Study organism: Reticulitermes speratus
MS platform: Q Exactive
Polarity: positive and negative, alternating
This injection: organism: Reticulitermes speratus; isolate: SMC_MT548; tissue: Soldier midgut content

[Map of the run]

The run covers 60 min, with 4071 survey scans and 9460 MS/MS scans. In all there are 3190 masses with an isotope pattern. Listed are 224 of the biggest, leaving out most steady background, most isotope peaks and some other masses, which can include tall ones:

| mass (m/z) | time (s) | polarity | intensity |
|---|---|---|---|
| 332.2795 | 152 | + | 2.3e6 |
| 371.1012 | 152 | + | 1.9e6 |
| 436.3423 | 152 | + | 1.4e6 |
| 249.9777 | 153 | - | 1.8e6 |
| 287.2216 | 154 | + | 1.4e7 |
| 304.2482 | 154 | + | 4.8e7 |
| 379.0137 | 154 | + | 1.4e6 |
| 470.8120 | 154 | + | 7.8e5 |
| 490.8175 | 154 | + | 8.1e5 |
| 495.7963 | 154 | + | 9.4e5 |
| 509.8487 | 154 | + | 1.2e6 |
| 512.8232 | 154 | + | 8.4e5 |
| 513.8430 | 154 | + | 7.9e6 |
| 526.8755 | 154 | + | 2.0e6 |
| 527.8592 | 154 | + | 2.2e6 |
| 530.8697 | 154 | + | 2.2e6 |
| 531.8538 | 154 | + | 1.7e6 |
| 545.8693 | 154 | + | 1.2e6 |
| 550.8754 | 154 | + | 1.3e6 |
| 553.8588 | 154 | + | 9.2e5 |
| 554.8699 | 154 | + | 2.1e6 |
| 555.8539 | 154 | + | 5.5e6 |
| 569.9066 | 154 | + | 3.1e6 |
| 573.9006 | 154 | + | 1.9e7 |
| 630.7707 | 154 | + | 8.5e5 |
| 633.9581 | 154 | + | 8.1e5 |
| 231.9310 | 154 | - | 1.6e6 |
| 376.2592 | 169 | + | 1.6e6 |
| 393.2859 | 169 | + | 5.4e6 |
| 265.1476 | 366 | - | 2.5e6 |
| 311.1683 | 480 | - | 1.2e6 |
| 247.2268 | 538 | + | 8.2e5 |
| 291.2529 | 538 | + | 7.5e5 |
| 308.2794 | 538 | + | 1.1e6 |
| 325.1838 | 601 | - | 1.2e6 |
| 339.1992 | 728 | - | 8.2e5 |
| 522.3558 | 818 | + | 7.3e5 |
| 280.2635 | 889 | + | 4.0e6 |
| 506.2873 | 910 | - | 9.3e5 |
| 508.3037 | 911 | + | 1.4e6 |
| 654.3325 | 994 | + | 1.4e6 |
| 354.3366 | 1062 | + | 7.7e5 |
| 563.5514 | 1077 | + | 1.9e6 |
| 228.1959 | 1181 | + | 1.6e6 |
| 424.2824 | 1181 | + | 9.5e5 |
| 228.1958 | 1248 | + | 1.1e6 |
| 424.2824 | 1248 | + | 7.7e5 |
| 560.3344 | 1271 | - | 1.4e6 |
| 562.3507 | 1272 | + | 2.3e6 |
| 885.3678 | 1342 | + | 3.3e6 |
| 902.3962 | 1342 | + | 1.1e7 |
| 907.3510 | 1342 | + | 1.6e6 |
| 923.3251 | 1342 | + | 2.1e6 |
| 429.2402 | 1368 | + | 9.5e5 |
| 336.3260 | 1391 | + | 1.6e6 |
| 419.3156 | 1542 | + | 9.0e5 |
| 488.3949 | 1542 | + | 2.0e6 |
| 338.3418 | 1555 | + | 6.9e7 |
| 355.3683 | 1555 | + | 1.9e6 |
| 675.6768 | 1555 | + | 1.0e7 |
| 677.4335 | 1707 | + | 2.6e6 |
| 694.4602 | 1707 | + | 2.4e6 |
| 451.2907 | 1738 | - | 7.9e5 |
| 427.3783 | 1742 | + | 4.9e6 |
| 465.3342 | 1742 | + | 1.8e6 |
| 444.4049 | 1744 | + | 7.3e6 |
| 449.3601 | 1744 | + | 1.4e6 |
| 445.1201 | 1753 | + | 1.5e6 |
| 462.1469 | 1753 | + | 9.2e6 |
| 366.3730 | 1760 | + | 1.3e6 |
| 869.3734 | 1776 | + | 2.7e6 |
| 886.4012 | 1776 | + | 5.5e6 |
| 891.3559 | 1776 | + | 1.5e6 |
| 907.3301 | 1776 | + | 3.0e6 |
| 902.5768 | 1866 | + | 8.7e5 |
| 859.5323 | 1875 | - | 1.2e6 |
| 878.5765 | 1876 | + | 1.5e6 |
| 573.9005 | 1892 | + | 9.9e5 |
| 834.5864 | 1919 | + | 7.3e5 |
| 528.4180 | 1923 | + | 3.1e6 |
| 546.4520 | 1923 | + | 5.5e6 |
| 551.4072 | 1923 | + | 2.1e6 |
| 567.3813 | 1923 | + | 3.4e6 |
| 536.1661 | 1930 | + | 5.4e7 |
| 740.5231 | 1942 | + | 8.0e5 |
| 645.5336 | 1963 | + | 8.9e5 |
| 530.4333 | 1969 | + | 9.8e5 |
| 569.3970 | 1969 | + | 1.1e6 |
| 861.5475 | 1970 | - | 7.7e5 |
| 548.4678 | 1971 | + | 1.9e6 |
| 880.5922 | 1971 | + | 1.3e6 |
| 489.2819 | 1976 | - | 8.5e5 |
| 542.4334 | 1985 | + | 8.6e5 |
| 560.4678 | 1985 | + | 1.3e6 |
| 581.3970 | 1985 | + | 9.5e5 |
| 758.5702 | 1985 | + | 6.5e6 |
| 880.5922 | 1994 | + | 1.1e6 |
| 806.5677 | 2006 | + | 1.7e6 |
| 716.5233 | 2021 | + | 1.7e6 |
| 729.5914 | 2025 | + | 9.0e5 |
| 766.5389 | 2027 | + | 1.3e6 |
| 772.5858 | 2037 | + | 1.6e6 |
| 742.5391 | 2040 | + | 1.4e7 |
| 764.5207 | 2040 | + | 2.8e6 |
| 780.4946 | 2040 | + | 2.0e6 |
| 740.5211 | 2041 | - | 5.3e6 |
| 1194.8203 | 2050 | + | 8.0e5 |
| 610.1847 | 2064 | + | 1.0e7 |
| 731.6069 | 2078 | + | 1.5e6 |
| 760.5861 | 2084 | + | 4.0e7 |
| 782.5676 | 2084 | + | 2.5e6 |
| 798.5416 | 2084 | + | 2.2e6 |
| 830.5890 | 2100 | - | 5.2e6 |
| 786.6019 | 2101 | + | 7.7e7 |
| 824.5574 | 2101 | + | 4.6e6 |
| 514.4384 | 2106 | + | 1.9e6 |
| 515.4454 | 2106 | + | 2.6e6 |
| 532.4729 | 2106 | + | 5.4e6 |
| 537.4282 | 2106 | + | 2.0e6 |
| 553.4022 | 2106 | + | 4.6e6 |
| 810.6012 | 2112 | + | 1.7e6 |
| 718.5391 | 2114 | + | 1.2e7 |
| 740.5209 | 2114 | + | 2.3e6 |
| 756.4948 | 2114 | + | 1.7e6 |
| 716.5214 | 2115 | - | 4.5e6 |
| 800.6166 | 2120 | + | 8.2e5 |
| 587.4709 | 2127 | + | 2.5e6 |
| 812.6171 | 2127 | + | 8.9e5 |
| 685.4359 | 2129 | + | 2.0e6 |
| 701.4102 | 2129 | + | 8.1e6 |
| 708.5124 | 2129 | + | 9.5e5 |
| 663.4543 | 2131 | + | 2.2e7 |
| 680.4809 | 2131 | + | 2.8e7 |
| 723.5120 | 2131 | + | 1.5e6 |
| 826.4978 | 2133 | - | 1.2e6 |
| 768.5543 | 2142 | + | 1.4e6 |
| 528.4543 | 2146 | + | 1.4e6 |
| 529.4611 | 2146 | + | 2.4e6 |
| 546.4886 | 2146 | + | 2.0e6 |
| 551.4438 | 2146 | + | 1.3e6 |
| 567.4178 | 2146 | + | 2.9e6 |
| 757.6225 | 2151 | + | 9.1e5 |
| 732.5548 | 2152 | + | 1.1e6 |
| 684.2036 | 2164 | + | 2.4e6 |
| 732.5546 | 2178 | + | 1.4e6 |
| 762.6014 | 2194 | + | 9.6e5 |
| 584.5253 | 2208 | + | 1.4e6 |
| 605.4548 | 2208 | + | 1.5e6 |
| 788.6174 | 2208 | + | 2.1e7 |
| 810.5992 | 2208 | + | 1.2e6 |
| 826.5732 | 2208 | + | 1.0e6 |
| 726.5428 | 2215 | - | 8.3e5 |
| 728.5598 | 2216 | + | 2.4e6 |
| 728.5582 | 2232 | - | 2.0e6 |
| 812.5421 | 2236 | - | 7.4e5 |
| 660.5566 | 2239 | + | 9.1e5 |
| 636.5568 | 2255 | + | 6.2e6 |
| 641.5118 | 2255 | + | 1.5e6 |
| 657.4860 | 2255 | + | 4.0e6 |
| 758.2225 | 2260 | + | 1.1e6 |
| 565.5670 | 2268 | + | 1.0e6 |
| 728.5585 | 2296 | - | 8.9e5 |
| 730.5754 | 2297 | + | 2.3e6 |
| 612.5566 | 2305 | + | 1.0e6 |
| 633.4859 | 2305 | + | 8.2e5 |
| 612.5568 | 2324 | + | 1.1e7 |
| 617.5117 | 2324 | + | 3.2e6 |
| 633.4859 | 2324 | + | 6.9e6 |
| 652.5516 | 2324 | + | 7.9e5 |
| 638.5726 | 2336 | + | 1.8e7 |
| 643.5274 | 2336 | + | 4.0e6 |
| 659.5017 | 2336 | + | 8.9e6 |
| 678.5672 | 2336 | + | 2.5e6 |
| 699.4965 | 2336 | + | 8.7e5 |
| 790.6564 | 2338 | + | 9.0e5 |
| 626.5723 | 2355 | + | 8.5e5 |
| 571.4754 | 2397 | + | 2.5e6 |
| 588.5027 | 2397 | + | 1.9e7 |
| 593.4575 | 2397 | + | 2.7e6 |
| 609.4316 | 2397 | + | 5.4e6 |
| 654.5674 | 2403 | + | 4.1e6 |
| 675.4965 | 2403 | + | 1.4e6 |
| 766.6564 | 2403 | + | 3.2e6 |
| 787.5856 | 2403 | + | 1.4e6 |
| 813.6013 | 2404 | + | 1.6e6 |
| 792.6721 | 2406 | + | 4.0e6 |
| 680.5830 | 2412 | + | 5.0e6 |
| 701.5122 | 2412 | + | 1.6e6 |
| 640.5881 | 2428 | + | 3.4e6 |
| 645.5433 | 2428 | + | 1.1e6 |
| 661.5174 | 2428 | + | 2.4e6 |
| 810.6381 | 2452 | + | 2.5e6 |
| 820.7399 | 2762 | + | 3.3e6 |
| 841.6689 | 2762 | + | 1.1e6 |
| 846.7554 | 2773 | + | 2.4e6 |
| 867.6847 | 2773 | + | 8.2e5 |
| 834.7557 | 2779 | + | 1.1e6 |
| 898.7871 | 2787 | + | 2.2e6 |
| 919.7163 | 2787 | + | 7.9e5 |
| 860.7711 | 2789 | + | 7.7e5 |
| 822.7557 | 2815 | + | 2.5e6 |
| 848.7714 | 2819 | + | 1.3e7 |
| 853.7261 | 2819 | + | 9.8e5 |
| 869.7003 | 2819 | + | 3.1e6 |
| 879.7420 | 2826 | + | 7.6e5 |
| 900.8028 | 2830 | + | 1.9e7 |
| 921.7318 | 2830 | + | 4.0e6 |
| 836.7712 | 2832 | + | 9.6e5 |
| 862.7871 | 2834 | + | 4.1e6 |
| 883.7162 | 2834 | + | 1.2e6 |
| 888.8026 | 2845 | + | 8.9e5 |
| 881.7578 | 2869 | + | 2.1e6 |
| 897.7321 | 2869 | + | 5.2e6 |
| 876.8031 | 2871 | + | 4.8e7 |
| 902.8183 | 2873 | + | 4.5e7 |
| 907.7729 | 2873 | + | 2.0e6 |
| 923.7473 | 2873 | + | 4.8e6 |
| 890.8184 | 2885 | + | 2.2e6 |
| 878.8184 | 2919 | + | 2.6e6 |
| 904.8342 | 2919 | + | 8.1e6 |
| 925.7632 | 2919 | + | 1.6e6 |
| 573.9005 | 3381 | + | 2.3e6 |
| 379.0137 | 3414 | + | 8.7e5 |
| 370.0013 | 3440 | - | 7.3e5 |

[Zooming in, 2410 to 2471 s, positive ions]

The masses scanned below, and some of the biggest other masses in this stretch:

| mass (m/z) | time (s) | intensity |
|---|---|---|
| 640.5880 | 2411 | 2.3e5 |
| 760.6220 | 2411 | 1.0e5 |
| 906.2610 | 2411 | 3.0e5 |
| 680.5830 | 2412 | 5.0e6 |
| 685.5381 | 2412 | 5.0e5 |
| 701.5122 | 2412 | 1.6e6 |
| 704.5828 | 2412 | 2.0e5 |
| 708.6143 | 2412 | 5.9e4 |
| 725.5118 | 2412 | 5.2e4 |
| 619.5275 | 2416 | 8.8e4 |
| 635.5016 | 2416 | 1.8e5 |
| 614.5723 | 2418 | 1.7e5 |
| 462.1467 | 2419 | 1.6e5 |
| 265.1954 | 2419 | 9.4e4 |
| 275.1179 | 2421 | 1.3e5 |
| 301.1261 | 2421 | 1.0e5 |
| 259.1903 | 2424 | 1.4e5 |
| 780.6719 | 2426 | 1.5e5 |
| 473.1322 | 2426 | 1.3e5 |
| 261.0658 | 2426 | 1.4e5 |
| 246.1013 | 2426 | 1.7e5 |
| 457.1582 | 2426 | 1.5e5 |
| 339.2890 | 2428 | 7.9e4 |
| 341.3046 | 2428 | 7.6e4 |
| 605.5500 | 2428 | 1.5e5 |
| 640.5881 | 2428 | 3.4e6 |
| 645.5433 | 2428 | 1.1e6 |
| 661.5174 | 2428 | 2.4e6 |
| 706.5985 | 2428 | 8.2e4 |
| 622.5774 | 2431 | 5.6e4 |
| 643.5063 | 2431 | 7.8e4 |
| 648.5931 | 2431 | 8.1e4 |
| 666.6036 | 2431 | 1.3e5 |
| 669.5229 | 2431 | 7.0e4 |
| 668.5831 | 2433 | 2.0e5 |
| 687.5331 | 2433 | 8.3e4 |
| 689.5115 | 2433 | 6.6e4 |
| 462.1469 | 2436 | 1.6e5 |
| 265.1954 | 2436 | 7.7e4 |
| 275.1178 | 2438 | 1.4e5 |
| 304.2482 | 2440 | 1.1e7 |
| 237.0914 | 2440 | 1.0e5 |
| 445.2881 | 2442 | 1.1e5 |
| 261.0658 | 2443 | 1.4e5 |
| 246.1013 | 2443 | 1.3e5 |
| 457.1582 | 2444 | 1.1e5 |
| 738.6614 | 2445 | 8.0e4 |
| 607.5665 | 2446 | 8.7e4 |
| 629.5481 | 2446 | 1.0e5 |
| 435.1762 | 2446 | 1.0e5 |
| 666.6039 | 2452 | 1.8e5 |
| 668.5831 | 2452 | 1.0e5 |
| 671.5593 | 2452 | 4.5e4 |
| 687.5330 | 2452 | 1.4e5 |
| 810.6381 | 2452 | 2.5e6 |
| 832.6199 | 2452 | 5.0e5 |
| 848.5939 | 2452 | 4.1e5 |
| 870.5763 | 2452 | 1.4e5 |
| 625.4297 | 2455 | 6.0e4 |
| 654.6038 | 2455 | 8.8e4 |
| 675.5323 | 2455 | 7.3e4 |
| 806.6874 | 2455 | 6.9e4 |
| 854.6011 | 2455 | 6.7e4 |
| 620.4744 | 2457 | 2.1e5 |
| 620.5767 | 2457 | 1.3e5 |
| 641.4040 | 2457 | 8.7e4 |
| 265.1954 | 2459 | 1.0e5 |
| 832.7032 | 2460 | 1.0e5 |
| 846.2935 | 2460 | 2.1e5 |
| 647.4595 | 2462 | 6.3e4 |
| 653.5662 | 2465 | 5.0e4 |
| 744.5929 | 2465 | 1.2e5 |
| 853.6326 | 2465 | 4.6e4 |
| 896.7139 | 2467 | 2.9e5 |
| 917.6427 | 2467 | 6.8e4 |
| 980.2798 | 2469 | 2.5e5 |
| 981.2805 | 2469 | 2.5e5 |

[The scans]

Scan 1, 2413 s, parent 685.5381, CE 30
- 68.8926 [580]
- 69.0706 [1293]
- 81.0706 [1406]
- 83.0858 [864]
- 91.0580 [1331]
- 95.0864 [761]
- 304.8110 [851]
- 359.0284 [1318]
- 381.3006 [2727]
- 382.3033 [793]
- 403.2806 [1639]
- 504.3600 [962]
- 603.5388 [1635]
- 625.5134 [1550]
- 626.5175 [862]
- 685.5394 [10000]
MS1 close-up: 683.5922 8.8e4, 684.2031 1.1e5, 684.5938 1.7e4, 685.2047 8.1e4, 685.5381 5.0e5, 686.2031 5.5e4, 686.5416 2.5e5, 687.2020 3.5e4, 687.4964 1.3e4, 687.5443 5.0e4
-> Ion formula probably C41H74NaO6+.

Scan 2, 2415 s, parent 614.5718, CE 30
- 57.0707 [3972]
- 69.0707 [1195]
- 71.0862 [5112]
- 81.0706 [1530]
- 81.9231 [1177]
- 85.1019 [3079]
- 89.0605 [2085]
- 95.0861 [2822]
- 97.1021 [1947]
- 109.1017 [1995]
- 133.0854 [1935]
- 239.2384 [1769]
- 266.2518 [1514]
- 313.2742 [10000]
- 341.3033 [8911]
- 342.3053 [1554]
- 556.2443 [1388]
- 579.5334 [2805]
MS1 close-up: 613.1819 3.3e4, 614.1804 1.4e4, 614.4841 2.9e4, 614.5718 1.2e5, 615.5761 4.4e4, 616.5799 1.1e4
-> C37H76NO5+; most likely C37H72O5 as [M+NH4]+. No structure assigned. Confidence 0.93. Class: Glycerolipids.
Peak assignments:
- 57.0707 = C4H9+
- 69.0707 = C5H9+
- 71.0862 = C5H11+
- 81.0706 = C6H9+
- 85.1019 = C6H13+
- 95.0861 = C7H11+
- 97.1021 = C7H13+
- 109.1017 = C8H13+
- 239.2384 = C16H31O+
- 313.2742 = C19H37O3+

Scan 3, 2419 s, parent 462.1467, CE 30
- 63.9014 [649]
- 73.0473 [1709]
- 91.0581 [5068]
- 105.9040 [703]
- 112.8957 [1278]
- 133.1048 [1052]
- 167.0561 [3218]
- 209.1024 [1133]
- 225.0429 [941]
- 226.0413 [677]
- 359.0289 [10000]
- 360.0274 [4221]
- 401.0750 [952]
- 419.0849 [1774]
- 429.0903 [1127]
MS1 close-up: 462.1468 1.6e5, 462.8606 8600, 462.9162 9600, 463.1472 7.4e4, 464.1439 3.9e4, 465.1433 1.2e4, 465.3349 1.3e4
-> Likely siloxane background ion. Confidence 0.95.

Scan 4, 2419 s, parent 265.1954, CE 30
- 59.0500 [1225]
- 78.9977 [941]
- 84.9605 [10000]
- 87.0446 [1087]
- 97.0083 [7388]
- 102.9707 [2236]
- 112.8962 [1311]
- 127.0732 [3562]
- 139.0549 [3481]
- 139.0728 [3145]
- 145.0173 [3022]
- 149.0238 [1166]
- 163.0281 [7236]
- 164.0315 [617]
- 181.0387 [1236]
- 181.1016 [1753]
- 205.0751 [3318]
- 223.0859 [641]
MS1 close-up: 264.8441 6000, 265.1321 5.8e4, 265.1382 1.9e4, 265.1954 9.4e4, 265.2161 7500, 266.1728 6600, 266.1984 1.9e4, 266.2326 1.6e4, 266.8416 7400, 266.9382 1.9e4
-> Unknown.

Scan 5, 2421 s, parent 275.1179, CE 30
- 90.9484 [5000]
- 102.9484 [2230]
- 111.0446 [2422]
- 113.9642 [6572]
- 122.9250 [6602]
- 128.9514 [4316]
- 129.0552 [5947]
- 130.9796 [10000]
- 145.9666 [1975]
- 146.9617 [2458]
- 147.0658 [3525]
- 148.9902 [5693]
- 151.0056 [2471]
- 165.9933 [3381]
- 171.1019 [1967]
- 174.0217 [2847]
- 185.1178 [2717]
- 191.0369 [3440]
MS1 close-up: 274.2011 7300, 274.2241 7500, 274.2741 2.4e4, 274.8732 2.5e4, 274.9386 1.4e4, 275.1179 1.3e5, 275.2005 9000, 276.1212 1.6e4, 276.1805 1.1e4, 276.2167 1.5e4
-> Likely iron adduct ion: FeC11H25NO3+. Confidence 0.91.

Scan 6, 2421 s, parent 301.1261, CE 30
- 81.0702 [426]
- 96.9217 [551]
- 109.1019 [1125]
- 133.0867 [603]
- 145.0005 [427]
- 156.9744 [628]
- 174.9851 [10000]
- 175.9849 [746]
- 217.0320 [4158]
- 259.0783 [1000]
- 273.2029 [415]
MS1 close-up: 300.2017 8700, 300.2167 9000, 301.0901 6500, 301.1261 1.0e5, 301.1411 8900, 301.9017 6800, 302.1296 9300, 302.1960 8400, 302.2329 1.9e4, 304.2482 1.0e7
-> Ranked ion formulas (unconfirmed): C12H22NaO7+, score 0.27; C18H21O2S+, score 0.16.

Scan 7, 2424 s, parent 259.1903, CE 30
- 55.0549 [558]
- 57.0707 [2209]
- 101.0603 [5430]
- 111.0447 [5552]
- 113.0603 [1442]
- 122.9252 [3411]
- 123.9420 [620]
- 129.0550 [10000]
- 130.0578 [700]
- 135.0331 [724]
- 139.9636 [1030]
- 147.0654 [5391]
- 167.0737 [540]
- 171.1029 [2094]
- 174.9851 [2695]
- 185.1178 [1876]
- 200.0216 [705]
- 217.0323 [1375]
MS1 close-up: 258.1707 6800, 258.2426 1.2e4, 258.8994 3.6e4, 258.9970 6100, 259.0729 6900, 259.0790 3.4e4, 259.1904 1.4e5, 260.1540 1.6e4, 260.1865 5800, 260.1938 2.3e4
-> Tentatively dibutyladipate, CCCCOC(=O)CCCCC(=O)OCCCC (C14H26O4, [M+H]+). Confidence 0.55. Class: Fatty Acyls.
Peak assignments:
- 55.0549 = C4H7+
- 57.0707 = C4H9+
- 101.0603 = C5H9O2+
- 111.0447 = C6H7O2+
- 113.0603 = C6H9O2+
- 129.0550 = C6H9O3+
- 147.0654 = C6H11O4+
- 171.1029 = C9H15O3+ (C5H12O lost)
- 185.1178 = C10H17O3+ (C4H10O lost)
Possible structures for C14H26O4 [M+H]+ (probability):
- dibutyladipate, CCCCOC(=O)CCCCC(=O)OCCCC, p=0.55
- Diisobutyl adipate, CC(C)COC(=O)CCCCC(=O)OCC(C)C, p=0.19
- something else, p=0.26

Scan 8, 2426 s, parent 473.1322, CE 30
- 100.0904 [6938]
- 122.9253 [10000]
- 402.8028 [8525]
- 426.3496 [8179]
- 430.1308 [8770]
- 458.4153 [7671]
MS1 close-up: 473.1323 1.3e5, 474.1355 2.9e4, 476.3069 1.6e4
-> Ion formula C21H26KN2O8+; adduct and structure open. Another ion of the same compound would help confirm this. Some main peaks are unassigned, so the spectrum may be mixed.

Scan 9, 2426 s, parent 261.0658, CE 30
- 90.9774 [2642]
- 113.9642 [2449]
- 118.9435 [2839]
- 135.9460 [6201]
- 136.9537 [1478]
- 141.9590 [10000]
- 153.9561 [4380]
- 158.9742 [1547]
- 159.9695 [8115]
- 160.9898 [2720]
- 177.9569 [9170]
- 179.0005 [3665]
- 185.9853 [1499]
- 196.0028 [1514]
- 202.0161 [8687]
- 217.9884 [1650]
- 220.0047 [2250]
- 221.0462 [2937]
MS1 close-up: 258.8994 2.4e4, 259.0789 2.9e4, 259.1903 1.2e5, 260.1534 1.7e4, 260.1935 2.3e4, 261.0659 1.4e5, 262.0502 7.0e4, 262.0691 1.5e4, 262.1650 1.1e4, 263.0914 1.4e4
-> Likely iron adduct ion: FeC9H19NO4+. Confidence 0.83.

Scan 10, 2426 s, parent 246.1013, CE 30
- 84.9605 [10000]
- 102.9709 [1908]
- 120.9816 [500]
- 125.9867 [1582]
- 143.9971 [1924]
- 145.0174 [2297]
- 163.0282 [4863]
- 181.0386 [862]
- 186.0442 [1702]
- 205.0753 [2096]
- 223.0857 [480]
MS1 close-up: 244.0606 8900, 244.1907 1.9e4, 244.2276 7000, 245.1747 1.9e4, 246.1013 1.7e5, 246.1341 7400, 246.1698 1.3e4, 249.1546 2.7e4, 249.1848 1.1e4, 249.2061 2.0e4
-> Likely calcium adduct ion: CaC9H20NO4+. Confidence 0.85.

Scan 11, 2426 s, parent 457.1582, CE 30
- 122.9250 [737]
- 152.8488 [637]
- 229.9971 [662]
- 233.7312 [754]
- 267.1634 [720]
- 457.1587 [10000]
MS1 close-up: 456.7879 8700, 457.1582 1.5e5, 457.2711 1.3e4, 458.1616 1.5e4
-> Ion formula C21H26N2NaO8+; adduct and structure open. Another ion of the same compound would help confirm this.

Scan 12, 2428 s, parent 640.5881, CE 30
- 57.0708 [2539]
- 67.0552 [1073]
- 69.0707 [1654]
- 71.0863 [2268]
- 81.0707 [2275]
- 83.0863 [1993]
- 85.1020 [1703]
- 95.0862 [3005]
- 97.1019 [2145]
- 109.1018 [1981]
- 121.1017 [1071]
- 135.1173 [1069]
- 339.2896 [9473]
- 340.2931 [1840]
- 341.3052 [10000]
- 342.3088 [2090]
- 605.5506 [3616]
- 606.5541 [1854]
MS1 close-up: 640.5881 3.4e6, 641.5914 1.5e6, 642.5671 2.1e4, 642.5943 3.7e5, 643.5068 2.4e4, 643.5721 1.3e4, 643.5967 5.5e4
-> [M+NH4]+ of DG 18:0_18:1, C39H74O5 (rule-based lipid annotation). Double-bond positions are not determined.
Peak assignments:
- 57.0708 = C4H9+
- 67.0552 = C5H7+
- 69.0707 = C5H9+
- 71.0863 = C5H11+
- 81.0707 = C6H9+
- 83.0863 = C6H11+
- 85.1020 = C6H13+
- 95.0862 = C7H11+
- 97.1019 = C7H13+
- 109.1018 = C8H13+
- 121.1017 = C9H13+
- 135.1173 = C10H15+
- 339.2896 = C21H39O3+
- 341.3052 = C21H41O3+
- 605.5506 = C39H73O4+ (H2O + NH3 lost)

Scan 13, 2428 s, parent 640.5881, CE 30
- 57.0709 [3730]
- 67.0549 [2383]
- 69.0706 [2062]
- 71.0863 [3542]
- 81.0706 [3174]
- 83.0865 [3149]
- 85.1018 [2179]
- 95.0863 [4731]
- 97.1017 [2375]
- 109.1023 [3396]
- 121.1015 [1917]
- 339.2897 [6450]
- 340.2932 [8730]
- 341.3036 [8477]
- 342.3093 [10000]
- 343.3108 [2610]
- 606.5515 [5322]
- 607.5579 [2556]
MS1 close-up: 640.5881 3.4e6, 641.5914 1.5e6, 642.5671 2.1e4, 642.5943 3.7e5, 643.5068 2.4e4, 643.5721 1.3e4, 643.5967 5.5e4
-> Ion formula C39H78NO5+; adduct and structure open.

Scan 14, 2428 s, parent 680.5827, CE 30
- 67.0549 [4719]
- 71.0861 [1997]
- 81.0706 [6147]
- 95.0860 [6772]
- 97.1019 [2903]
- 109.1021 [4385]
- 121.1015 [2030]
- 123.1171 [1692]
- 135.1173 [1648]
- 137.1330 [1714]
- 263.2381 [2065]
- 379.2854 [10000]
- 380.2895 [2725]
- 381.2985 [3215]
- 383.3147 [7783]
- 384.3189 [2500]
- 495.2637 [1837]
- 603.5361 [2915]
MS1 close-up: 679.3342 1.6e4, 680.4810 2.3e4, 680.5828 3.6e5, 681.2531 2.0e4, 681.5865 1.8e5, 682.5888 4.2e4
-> This mass peaks at the same time as that of scan 1, and the two masses fit one molecule, C41H74O6, as [M+Na]+ there and [M+NH4]+ here. So this ion is probably C41H78NO6+.
Peak assignments:
- 67.0549 = C5H7+
- 71.0861 = C5H11+
- 81.0706 = C6H9+
- 95.0860 = C7H11+
- 97.1019 = C7H13+
- 109.1021 = C8H13+
- 121.1015 = C9H13+
- 123.1171 = C9H15+
- 135.1173 = C10H15+
- 137.1330 = C10H17+
- 263.2381 = C18H31O+
- 379.2854 = C23H39O4+
- 603.5361 = C39H71O4+ (C2H7NO2 lost)

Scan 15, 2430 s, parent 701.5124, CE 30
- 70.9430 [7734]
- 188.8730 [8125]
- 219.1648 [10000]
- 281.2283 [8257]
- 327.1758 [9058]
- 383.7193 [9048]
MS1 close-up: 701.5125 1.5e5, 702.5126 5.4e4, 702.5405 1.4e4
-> This mass peaks at the same time as that of scan 1, and together they fit one molecule, C41H74O6, as [M+Na]+ there and [M+K]+ here. The ion is then C41H74KO6+.

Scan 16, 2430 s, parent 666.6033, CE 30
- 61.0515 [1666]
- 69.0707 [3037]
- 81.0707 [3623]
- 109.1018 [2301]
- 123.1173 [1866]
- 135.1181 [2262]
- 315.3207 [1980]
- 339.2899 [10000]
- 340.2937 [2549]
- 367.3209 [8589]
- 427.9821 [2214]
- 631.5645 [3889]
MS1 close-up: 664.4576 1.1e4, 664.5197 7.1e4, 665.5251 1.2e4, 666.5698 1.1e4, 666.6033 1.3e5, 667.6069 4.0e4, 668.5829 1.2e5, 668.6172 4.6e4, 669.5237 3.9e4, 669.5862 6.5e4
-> The fragments point to diacylglycerol: DG 18:1_20:1, C41H76O5, [M+NH4]+.
Peak assignments:
- 69.0707 = C5H9+
- 81.0707 = C6H9+
- 109.1018 = C8H13+
- 123.1173 = C9H15+
- 135.1181 = C10H15+
- 339.2899 = C21H39O3+
- 367.3209 = C23H43O3+

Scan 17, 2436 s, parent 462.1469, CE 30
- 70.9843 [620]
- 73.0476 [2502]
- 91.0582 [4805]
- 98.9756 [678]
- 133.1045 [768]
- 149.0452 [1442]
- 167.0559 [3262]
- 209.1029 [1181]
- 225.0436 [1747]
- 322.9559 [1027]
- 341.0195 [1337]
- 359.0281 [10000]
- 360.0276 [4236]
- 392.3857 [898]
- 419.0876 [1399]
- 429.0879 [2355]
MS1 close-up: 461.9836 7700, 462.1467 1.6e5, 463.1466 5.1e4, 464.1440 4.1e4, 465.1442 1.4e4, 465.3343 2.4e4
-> Likely siloxane background ion. Confidence 0.95.

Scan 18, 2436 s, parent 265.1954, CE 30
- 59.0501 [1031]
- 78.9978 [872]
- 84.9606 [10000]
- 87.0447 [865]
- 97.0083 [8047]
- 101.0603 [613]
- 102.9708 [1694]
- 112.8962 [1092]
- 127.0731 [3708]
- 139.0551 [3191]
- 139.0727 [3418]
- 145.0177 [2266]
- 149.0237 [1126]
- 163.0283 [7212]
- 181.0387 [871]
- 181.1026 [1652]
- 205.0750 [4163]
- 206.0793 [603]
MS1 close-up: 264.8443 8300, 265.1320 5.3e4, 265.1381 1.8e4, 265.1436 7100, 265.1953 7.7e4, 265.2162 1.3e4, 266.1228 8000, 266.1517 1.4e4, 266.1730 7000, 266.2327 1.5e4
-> Unknown. The spectrum may be mixed.

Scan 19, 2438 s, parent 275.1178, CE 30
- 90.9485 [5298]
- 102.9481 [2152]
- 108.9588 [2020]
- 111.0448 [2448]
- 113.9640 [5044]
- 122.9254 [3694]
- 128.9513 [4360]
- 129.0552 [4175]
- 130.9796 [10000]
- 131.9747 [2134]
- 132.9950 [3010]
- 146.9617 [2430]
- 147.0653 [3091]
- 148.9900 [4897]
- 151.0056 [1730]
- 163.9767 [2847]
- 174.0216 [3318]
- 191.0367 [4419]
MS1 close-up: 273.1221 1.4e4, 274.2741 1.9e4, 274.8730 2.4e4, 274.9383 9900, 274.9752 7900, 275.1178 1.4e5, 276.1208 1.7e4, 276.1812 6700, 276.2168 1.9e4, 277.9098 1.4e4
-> Likely iron adduct ion: FeC11H25NO3+. Confidence 0.91.

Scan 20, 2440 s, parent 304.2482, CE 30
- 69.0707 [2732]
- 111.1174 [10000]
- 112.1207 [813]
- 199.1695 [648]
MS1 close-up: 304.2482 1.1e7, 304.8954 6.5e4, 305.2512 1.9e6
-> [M+NH4]+ of C16H30O4, probably 2,2,4-Trimethyl-1,3-pentadienol diisobutyrate, CC(C)C(=O)OCC(C)(C)C(OC(=O)C(C)C)C(C)C. Confidence 0.87.
Peak assignments:
- 69.0707 = C5H9+
- 111.1174 = C8H15+
- 199.1695 = C12H23O2+
Possible structures for C16H30O4 [M+NH4]+ (probability):
- 2,2,4-Trimethyl-1,3-pentadienol diisobutyrate, CC(C)C(=O)OCC(C)(C)C(OC(=O)C(C)C)C(C)C, p=0.87
- (3-butanoyloxy-2,2,4-trimethylpentyl) butanoate, CCCC(=O)OCC(C)(C)C(OC(=O)CCC)C(C)C, p=0.04
- something else, p=0.09

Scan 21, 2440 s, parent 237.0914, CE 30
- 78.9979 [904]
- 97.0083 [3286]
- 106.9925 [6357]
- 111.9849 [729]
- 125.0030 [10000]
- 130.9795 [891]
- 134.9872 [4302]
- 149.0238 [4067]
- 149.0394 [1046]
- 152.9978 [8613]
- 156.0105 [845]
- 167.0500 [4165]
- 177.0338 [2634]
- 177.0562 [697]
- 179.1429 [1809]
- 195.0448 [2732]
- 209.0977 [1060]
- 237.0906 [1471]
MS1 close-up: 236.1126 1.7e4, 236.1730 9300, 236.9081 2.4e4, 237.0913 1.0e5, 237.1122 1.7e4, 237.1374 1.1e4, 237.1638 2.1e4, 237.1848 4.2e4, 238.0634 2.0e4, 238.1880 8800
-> Unknown. The spectrum may be mixed.

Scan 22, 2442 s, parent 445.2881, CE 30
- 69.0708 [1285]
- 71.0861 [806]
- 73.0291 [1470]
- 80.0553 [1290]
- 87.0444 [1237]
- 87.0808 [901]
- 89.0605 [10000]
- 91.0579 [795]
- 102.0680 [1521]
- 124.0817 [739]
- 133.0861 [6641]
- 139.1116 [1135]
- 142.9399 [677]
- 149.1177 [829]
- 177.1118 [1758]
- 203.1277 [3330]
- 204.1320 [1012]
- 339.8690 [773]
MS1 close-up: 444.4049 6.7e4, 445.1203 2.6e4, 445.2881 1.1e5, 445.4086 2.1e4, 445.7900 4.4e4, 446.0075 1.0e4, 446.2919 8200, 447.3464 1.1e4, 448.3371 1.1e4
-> Unknown.

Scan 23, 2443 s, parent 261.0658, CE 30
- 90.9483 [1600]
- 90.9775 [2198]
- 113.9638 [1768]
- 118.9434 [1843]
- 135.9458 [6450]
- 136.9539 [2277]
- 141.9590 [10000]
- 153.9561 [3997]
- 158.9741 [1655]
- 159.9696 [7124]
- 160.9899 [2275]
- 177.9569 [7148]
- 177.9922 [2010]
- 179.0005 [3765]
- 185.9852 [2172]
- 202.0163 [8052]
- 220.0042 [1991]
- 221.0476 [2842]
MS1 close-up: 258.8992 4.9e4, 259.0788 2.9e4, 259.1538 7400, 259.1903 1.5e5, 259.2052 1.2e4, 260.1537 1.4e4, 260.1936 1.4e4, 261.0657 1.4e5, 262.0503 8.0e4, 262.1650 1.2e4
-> Likely iron adduct ion: FeC9H19NO4+. Confidence 0.83.

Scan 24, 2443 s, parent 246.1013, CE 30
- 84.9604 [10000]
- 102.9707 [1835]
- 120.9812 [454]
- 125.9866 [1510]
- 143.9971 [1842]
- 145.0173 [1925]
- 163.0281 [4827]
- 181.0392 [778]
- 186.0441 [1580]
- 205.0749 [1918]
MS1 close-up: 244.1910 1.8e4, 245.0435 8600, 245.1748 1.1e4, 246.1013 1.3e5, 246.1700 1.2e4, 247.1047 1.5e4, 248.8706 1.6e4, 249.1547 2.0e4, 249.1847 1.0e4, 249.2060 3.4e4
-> Likely calcium adduct ion: CaC9H20NO4+. Confidence 0.85.

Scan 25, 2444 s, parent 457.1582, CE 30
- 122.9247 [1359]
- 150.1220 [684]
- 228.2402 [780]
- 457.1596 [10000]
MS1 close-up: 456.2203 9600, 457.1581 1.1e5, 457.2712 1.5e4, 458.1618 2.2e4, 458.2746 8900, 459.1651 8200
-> Ion formula C21H26N2NaO8+; adduct and structure open. Another ion of the same compound would help confirm this.

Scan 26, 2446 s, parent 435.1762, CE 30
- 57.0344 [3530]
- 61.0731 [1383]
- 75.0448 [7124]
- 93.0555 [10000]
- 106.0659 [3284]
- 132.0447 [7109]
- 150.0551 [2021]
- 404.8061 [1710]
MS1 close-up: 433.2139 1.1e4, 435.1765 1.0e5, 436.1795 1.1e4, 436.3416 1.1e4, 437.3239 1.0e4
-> Ion formula probably C21H27N2O8+. Confidence 0.63.
Peak assignments:
- 57.0344 = C3H5O+
- 75.0448 = C3H7O2+
- 93.0555 = C3H9O3+
- 106.0659 = C7H8N+
- 132.0447 = C8H6NO+
- 150.0551 = C8H8NO2+
Possible structures for C21H26N2O8 [M+H]+ (probability):
- O=C(Nc1ccc(Cc2ccc(NC(=O)OCC(O)CO)cc2)cc1)OCC(O)CO (in silico), p=0.18
- something else, p=0.82

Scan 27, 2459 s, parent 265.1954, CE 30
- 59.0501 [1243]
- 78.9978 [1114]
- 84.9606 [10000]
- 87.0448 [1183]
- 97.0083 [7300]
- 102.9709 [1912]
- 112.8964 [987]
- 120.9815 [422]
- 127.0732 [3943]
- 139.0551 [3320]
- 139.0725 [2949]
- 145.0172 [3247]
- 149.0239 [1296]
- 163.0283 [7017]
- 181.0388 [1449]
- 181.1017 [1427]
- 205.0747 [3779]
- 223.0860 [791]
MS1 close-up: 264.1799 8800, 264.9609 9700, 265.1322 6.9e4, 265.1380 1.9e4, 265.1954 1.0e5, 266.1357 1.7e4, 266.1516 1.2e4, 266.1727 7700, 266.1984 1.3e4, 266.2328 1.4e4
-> Not annotated. The spectrum may be mixed.

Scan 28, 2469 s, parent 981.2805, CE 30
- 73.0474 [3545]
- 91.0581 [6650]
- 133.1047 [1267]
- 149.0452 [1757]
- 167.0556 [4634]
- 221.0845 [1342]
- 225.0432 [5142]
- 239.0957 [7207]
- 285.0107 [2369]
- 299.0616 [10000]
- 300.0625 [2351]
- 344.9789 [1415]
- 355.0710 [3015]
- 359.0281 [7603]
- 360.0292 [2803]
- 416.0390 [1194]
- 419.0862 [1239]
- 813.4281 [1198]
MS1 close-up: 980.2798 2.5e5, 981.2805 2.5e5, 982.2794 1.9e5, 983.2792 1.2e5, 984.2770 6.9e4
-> Likely siloxane background ion. Confidence 0.95.

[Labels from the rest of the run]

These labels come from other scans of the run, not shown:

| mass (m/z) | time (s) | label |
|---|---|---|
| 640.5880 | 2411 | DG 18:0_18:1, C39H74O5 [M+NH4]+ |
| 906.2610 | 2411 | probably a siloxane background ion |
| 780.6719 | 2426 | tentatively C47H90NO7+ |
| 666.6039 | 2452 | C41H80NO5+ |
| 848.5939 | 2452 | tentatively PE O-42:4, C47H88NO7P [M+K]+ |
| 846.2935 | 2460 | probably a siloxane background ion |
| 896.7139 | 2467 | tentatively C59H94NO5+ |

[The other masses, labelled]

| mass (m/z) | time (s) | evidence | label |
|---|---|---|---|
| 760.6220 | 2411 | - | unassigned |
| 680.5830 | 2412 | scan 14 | tentatively C41H78NO6+, which with 685.5381 and 701.5122 fits [M+NH4]+ of C41H74O6 |
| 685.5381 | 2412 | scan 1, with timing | probably [M+Na]+ of the molecule that gives 680.5830 (tentatively C41H74O6) |
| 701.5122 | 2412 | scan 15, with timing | probably [M+K]+ of the molecule that gives 680.5830 (tentatively C41H74O6) |
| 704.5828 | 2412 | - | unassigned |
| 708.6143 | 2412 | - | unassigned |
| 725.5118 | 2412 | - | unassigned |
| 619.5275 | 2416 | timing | probably [M+Na]+ of the molecule that gives 614.5723 (C37H72O5) |
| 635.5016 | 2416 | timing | probably [M+K]+ of the molecule that gives 614.5723 (C37H72O5) |
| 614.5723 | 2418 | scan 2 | probably C37H72O5 [M+NH4]+ |
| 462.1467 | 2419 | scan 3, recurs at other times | probably a siloxane background ion (perhaps background, or a peak's tail) |
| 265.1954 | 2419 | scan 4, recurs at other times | unassigned (perhaps background, or a peak's tail) |
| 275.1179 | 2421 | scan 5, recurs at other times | probably an iron adduct ion (perhaps background, or a peak's tail) |
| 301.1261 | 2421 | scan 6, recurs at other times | unassigned (perhaps background, or a peak's tail) |
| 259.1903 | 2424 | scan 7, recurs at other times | tentatively dibutyladipate, C14H26O4 [M+H]+, usually a lab contaminant (perhaps background, or a peak's tail) |
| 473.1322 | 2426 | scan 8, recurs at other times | probably C21H26KN2O8+ (the spectrum may be mixed) (perhaps background, or a peak's tail) |
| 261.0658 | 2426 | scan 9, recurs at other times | probably an iron adduct ion (perhaps background, or a peak's tail) |
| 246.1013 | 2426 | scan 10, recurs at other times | probably a calcium adduct ion (perhaps background, or a peak's tail) |
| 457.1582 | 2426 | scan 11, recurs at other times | probably C21H26N2NaO8+ (perhaps background, or a peak's tail) |
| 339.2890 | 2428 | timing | probably an in-source fragment of the molecule that gives 640.5881 (DG 18:0_18:1) |
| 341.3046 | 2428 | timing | probably an in-source fragment of the molecule that gives 640.5881 (DG 18:0_18:1) |
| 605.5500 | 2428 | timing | probably [M+H-H2O]+ of the molecule that gives 640.5881 (DG 18:0_18:1) |
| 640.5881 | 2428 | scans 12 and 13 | DG 18:0_18:1, C39H74O5 [M+NH4]+ |
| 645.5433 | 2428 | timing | probably [M+Na]+ of the molecule that gives 640.5881 (DG 18:0_18:1) |
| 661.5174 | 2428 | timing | probably [M+K]+ of the molecule that gives 640.5881 (DG 18:0_18:1) |
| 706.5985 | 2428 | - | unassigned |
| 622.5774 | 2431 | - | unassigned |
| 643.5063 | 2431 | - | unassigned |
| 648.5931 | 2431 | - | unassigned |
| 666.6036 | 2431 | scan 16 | DG 18:1_20:1, C41H76O5 [M+NH4]+ |
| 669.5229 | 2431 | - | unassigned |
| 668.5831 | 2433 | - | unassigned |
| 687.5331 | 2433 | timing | probably [M+K]+ of the molecule that gives 666.6036 (DG 18:1_20:1) |
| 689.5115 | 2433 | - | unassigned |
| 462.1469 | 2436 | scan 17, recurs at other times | probably a siloxane background ion (perhaps background, or a peak's tail) |
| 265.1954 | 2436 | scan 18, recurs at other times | unassigned (perhaps background, or a peak's tail) |
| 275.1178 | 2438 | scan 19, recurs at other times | probably an iron adduct ion (perhaps background, or a peak's tail) |
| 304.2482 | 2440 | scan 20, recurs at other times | likely 2,2,4-Trimethyl-1,3-pentadienol diisobutyrate, C16H30O4 [M+NH4]+, usually a lab contaminant (perhaps background, or a peak's tail) |
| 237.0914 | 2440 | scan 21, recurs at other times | unassigned (perhaps background, or a peak's tail) |
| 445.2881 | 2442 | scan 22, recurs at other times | unassigned (perhaps background, or a peak's tail) |
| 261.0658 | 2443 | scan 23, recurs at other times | probably an iron adduct ion (perhaps background, or a peak's tail) |
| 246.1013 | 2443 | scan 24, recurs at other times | probably a calcium adduct ion (perhaps background, or a peak's tail) |
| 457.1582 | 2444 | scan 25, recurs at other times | probably C21H26N2NaO8+ (perhaps background, or a peak's tail) |
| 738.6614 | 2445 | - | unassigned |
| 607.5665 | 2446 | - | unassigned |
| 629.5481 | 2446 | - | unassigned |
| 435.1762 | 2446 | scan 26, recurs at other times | tentatively C21H27N2O8+ (perhaps background, or a peak's tail) |
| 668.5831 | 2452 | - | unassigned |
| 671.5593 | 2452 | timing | probably [M+Na]+ of the molecule that gives 666.6039 (C41H76O5) |
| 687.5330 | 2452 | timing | probably [M+K]+ of the molecule that gives 666.6039 (C41H76O5) |
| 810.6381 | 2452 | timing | probably [M+H]+ of the molecule that gives 848.5939 (tentatively PE O-42:4) |
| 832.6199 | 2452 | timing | probably [M+Na]+ of the molecule that gives 848.5939 (tentatively PE O-42:4) |
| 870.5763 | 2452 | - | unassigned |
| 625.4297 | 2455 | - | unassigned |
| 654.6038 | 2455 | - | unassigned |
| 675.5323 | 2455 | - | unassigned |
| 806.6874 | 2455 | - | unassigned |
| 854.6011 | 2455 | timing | probably [M+2Na-H]+ of the molecule that gives 848.5939 (tentatively PE O-42:4) |
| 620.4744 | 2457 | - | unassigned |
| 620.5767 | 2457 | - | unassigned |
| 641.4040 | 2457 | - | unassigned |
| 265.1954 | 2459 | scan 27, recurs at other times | unassigned (perhaps background, or a peak's tail) |
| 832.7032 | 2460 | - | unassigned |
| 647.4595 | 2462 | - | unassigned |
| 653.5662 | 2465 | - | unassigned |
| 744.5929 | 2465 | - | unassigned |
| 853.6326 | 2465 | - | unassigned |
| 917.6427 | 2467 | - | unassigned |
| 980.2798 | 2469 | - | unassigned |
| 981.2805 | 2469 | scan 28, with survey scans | probably an isotope peak of 980.2798 |

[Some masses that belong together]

- At 2412 s, 3 masses probably come from one molecule, C41H74O6: 680.5830 [M+NH4]+, 685.5381 [M+Na]+ and 701.5122 [M+K]+.
- At 2418 s, 3 masses probably come from one molecule, C37H72O5: 614.5723 [M+NH4]+, 619.5275 [M+Na]+ and 635.5016 [M+K]+.
- At 2428 s, 6 masses probably come from one molecule, DG 18:0_18:1 (C39H74O5): 640.5881 [M+NH4]+, 645.5433 [M+Na]+, 661.5174 [M+K]+, 605.5500 [M+H-H2O]+, 339.2890 fragment and 341.3046 fragment.
- At 2431 s, 2 masses probably come from one molecule, DG 18:1_20:1 (C41H76O5): 666.6036 [M+NH4]+ and 687.5331 [M+K]+.
- At 2452 s, 4 masses probably come from one molecule, tentatively PE O-42:4 (C47H88NO7P): 848.5939 [M+K]+, 810.6381 [M+H]+, 832.6199 [M+Na]+ and 854.6011 [M+2Na-H]+.
- At 2452 s, 3 masses probably come from one molecule, C41H76O5: 666.6039 [M+NH4]+, 671.5593 [M+Na]+ and 687.5330 [M+K]+.